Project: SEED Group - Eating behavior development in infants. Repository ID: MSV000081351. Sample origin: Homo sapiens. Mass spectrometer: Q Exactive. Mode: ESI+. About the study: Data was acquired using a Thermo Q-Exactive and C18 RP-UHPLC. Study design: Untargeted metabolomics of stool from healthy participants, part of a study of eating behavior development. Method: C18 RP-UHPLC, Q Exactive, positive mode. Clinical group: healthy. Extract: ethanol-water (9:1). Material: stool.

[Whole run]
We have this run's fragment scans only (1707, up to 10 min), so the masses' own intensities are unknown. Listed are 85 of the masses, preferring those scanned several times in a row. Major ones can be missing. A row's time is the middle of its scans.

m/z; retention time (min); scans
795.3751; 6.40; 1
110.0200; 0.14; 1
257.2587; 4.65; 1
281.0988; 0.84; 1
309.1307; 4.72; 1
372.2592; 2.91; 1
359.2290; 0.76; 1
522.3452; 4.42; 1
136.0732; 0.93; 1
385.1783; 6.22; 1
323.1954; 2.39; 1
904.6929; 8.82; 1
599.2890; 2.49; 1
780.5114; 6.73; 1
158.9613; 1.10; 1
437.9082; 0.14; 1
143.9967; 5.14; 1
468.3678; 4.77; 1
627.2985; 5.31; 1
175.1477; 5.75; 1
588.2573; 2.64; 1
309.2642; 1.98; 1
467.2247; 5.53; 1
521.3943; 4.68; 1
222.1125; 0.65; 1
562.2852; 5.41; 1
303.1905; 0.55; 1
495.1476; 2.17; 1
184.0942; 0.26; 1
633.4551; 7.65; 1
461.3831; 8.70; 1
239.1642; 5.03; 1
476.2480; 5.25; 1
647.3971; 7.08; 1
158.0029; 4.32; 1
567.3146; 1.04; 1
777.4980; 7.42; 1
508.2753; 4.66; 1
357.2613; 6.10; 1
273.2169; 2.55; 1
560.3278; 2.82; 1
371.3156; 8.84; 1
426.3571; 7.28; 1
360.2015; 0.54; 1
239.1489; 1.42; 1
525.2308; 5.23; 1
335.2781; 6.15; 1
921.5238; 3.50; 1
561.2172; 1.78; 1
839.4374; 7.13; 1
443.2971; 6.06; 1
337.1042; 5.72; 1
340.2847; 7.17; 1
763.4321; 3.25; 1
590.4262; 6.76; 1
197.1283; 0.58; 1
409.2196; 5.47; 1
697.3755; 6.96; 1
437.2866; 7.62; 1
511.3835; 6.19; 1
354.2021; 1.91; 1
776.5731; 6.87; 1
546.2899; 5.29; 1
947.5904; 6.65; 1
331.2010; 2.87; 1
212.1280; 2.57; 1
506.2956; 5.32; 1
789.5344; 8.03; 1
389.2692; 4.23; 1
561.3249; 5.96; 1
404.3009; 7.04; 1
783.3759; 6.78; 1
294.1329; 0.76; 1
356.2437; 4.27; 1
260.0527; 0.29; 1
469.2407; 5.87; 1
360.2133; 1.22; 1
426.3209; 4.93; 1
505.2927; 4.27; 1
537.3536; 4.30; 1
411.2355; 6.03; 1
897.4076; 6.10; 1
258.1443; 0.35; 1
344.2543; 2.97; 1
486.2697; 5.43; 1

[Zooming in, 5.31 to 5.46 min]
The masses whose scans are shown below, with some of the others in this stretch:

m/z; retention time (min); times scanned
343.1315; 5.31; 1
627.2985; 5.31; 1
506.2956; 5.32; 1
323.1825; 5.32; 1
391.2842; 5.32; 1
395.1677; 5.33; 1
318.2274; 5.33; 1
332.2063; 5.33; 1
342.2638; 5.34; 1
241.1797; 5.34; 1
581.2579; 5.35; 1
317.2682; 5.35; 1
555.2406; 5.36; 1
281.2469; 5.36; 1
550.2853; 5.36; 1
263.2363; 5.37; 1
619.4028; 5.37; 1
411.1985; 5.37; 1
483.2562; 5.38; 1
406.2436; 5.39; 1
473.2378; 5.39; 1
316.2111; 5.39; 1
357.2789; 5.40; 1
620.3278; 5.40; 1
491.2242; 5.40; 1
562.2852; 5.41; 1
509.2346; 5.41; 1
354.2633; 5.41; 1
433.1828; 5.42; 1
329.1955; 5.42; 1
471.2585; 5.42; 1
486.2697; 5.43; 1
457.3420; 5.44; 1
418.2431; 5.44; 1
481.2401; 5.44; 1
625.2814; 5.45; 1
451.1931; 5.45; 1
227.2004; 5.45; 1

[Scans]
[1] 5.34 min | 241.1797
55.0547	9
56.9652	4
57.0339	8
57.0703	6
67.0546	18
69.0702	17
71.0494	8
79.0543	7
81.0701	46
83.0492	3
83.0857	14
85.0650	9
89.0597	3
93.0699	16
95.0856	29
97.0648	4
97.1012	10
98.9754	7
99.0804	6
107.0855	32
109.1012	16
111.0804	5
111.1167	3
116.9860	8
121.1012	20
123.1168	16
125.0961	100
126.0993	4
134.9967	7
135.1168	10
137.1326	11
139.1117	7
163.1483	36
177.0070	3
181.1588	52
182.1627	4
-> Level 3: related to the [M+H-H2O]+ ion of 12-Hydroxy lauric acid, O=C(O)CCCCCCCCCCCO, with +C2H2O (+42.0106 Da). That gives C14H25O3+. Most simply an acetyl group added, position undetermined. The scaffold is a hypothesis.

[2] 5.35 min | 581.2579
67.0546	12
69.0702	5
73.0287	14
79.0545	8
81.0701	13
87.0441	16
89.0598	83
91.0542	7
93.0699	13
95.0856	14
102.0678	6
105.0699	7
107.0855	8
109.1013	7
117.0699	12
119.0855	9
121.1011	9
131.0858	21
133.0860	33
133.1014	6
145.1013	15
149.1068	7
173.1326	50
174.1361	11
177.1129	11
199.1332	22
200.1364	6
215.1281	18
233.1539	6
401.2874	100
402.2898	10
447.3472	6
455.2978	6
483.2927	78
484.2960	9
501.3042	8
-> C24H46NaO12S+; most likely C24H46O12S as [M+Na]+. No structure assigned.

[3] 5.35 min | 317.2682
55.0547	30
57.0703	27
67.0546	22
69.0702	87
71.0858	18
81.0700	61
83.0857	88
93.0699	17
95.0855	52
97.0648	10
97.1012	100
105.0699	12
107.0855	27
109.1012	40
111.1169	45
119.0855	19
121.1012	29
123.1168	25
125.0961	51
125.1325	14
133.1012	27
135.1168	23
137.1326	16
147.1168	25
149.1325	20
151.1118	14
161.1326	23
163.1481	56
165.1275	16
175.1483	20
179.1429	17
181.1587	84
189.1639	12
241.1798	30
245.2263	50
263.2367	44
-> Precursor loses 3 H2O to 263.2367. Likely 9,10-Dihydroxystearic acid, CCCCCCCCC(O)C(O)CCCCCCCC(=O)O or a close isomer (C18H36O4, [M+H]+).

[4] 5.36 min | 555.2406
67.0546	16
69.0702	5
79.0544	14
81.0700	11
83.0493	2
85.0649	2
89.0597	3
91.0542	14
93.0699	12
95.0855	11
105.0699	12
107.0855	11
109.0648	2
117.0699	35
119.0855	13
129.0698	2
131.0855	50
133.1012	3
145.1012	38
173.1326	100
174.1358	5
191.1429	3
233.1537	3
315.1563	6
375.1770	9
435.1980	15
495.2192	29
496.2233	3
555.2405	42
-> Precursor loses C2H4O2 to 495.2192. C25H40NaO12+; most likely C25H40O12 as [M+Na]+. No structure assigned. Another ion of the same compound would help confirm this.

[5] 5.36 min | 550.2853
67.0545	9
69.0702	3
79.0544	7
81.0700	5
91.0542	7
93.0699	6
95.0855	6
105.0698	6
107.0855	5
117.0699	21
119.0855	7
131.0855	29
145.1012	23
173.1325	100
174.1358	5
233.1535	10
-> Appears at about the same time as scan 4, and the two masses fit one molecule, C25H40O12, as [M+Na]+ there and [M+NH4]+ here. That would make the ion C25H44NO12+.

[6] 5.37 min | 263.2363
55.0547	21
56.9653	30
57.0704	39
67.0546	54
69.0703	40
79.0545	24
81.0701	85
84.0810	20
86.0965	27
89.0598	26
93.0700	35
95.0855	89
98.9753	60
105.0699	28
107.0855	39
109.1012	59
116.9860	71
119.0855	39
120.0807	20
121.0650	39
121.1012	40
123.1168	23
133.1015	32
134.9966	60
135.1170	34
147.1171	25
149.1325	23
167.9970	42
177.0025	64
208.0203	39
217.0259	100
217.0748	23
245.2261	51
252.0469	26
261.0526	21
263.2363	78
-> Precursor loses H2O to 245.2261. Low-mass fragments fit 121.1012 C9H13+, 109.1012 C8H13+, 95.0855 C7H11+, 81.0701 C6H9+, 67.0546 C5H7+.

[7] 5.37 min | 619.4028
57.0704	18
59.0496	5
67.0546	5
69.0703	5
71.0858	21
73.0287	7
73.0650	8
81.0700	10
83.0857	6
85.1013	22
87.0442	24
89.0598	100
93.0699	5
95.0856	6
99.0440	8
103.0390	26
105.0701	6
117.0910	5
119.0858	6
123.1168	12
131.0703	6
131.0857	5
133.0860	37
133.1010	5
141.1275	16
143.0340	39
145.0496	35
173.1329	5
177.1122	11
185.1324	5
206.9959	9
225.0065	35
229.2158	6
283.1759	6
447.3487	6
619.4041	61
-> C30H60NaO11+; most likely C30H60O11 as [M+Na]+. No structure assigned. Another ion of the same compound would help confirm this.

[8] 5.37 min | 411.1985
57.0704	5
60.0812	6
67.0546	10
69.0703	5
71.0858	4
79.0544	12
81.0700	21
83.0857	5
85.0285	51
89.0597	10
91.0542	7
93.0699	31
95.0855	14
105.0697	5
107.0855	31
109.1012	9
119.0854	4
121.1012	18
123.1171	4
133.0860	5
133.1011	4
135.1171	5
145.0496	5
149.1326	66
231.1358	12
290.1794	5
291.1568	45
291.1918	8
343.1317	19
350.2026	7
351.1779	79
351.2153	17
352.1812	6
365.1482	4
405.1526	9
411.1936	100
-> Precursor loses C2H4O2 to 351.1779, C6H12O6 to 231.1358. Low-mass fragments fit 149.1326 C11H17+, 107.0855 C8H11+, 93.0699 C7H9+, 85.0285 C4H5O2+, 81.0700 C6H9+. Tentative formulas, best first: C19H32NaO8+ 0.24.

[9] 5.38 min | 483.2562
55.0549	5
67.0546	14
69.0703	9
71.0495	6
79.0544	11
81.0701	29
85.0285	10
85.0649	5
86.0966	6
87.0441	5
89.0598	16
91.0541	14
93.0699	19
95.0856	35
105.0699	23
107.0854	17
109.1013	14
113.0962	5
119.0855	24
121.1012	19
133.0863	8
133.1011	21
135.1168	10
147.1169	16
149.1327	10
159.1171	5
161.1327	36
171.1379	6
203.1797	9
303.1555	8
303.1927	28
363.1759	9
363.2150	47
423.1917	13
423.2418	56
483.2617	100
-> Precursor loses C6H12O6 to 303.1927. Low-mass fragments fit 161.1327 C12H17+, 119.0855 C9H11+, 105.0699 C8H9+, 95.0856 C7H11+, 81.0701 C6H9+.

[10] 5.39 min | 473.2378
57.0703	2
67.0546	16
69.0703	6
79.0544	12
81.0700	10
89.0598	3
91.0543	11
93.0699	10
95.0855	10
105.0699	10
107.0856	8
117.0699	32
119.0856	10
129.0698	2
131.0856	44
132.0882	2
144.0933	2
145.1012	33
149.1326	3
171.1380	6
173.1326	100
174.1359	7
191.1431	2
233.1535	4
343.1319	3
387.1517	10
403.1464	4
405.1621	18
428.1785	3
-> The ion is C23H37O10+.

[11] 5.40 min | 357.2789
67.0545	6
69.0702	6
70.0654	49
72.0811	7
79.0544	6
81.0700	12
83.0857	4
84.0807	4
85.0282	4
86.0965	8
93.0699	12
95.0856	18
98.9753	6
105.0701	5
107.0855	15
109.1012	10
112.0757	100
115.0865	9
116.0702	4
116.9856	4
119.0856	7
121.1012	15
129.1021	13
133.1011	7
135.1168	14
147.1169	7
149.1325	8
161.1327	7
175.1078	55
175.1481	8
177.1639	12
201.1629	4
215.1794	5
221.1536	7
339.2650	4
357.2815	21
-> Low-mass fragments fit 121.1012 C9H13+, 112.0757 C6H10NO+, 107.0855 C8H11+, 95.0856 C7H11+, 70.0654 C4H8N+.

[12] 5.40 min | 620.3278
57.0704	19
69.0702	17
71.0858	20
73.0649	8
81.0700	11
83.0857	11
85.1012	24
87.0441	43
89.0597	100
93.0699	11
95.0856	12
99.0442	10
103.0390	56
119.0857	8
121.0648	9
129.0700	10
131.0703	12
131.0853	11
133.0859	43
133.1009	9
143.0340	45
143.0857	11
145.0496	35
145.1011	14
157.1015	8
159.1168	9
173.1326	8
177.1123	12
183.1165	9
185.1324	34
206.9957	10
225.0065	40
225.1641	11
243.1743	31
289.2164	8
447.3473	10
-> C26H54NO13S+; most likely C26H50O13S as [M+NH4]+. No structure assigned. A better scan would help confirm this.

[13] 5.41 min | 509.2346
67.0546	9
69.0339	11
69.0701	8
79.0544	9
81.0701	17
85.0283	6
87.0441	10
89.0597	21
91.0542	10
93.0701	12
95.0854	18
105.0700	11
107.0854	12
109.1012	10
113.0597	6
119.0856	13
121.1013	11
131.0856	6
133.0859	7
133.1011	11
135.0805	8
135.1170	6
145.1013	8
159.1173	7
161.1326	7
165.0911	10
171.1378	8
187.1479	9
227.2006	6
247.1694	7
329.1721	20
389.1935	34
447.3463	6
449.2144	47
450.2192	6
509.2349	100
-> Precursor loses C2H4O2 to 449.2144, C6H12O6 to 329.1721. C24H38NaO10+; most likely C24H38O10 as [M+Na]+. No structure assigned.

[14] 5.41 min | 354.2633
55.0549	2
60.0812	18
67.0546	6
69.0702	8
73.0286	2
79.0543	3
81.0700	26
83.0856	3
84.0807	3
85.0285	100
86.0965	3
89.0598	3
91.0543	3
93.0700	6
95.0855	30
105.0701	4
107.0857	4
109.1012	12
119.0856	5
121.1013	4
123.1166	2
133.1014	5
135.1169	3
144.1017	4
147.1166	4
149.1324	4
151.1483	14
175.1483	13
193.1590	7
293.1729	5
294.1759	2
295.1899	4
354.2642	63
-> acylcarnitine; CAR 13:2; C20H35NO4; [M+H]+.

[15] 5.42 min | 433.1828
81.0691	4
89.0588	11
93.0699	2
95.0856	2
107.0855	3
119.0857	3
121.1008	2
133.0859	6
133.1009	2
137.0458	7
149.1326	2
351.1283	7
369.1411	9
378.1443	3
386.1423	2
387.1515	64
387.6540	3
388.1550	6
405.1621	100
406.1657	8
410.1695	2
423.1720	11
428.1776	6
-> Low-mass fragments fit 137.0458 C5H5N4O+.

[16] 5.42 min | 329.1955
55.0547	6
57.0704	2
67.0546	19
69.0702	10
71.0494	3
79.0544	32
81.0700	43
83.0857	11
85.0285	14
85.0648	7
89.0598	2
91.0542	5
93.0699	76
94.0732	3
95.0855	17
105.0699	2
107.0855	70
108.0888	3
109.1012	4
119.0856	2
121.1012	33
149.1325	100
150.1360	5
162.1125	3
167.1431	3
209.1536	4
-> Precursor loses C6H12O6 to 149.1325. C17H29O6+; most likely C17H28O6 as [M+H]+. No structure assigned.

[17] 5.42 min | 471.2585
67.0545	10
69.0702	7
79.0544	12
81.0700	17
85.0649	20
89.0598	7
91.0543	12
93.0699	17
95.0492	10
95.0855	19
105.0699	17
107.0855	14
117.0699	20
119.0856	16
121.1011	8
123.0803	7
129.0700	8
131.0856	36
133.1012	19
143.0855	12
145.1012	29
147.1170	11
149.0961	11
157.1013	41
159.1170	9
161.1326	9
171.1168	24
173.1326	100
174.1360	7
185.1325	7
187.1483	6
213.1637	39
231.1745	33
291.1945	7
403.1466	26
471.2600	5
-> Best ion formula, uncertain: C24H39O9+.

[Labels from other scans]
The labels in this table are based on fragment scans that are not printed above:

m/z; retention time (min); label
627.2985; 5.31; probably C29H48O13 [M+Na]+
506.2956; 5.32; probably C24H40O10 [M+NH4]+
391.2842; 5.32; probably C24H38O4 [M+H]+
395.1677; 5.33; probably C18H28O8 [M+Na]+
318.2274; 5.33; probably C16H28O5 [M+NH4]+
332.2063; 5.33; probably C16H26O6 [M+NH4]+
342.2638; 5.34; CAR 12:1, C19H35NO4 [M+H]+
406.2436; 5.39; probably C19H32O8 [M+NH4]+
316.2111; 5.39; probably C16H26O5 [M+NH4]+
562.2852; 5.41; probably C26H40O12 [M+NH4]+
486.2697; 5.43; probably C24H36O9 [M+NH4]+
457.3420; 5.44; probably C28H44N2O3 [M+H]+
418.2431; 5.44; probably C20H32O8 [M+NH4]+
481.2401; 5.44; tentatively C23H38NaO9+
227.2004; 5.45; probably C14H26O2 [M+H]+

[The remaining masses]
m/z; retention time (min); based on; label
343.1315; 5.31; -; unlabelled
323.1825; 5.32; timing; probably [M+Na]+ of the molecule that gives 318.2274 (C16H28O5)
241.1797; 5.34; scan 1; C14H25O3+
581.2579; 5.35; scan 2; probably C24H46O12S [M+Na]+
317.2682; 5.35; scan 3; likely 9,10-Dihydroxystearic acid or an isomer, C18H36O4 [M+H]+
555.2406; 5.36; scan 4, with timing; probably [M+Na]+ of the molecule that gives 550.2853 (C25H40O12)
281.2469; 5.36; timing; probably [M+H-2H2O]+ of the molecule that gives 317.2682 (likely 9,10-Dihydroxystearic acid or an isomer)
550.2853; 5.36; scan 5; probably C25H40O12 [M+NH4]+
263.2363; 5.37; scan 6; unlabelled
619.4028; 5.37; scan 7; probably C30H60O11 [M+Na]+
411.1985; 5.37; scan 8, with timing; probably [M+Na]+ of the molecule that gives 406.2436 (C19H32O8)
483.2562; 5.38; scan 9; unlabelled
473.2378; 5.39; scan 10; C23H37O10+
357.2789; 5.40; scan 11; unlabelled
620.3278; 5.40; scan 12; probably C26H50O13S [M+NH4]+
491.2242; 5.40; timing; probably [M+Na]+ of the molecule that gives 486.2697 (C24H36O9)
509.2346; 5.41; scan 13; probably C24H38O10 [M+Na]+
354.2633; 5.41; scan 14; CAR 13:2, C20H35NO4 [M+H]+
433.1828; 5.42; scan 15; unlabelled
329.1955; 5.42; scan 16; probably C17H28O6 [M+H]+
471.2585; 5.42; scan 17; tentatively C24H39O9+
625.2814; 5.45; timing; probably [M+Na]+ of the molecule that gives 620.3278 (C26H50O13S)
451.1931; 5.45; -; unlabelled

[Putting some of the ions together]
- At 5.33 min, 2 masses probably come from one molecule, C16H28O5: 318.2274 [M+NH4]+ and 323.1825 [M+Na]+.
- At 5.35 min, 2 masses probably come from one molecule, likely 9,10-Dihydroxystearic acid or an isomer (C18H36O4): 317.2682 [M+H]+ and 281.2469 [M+H-2H2O]+.
- At 5.36 min, 2 masses probably come from one molecule, C25H40O12: 550.2853 [M+NH4]+ and 555.2406 [M+Na]+.
- At 5.39 min, 2 masses probably come from one molecule, C19H32O8: 406.2436 [M+NH4]+ and 411.1985 [M+Na]+.
- At 5.40 min, 2 masses probably come from one molecule, C26H50O13S: 620.3278 [M+NH4]+ and 625.2814 [M+Na]+.
- At 5.43 min, 2 masses probably come from one molecule, C24H36O9: 486.2697 [M+NH4]+ and 491.2242 [M+Na]+.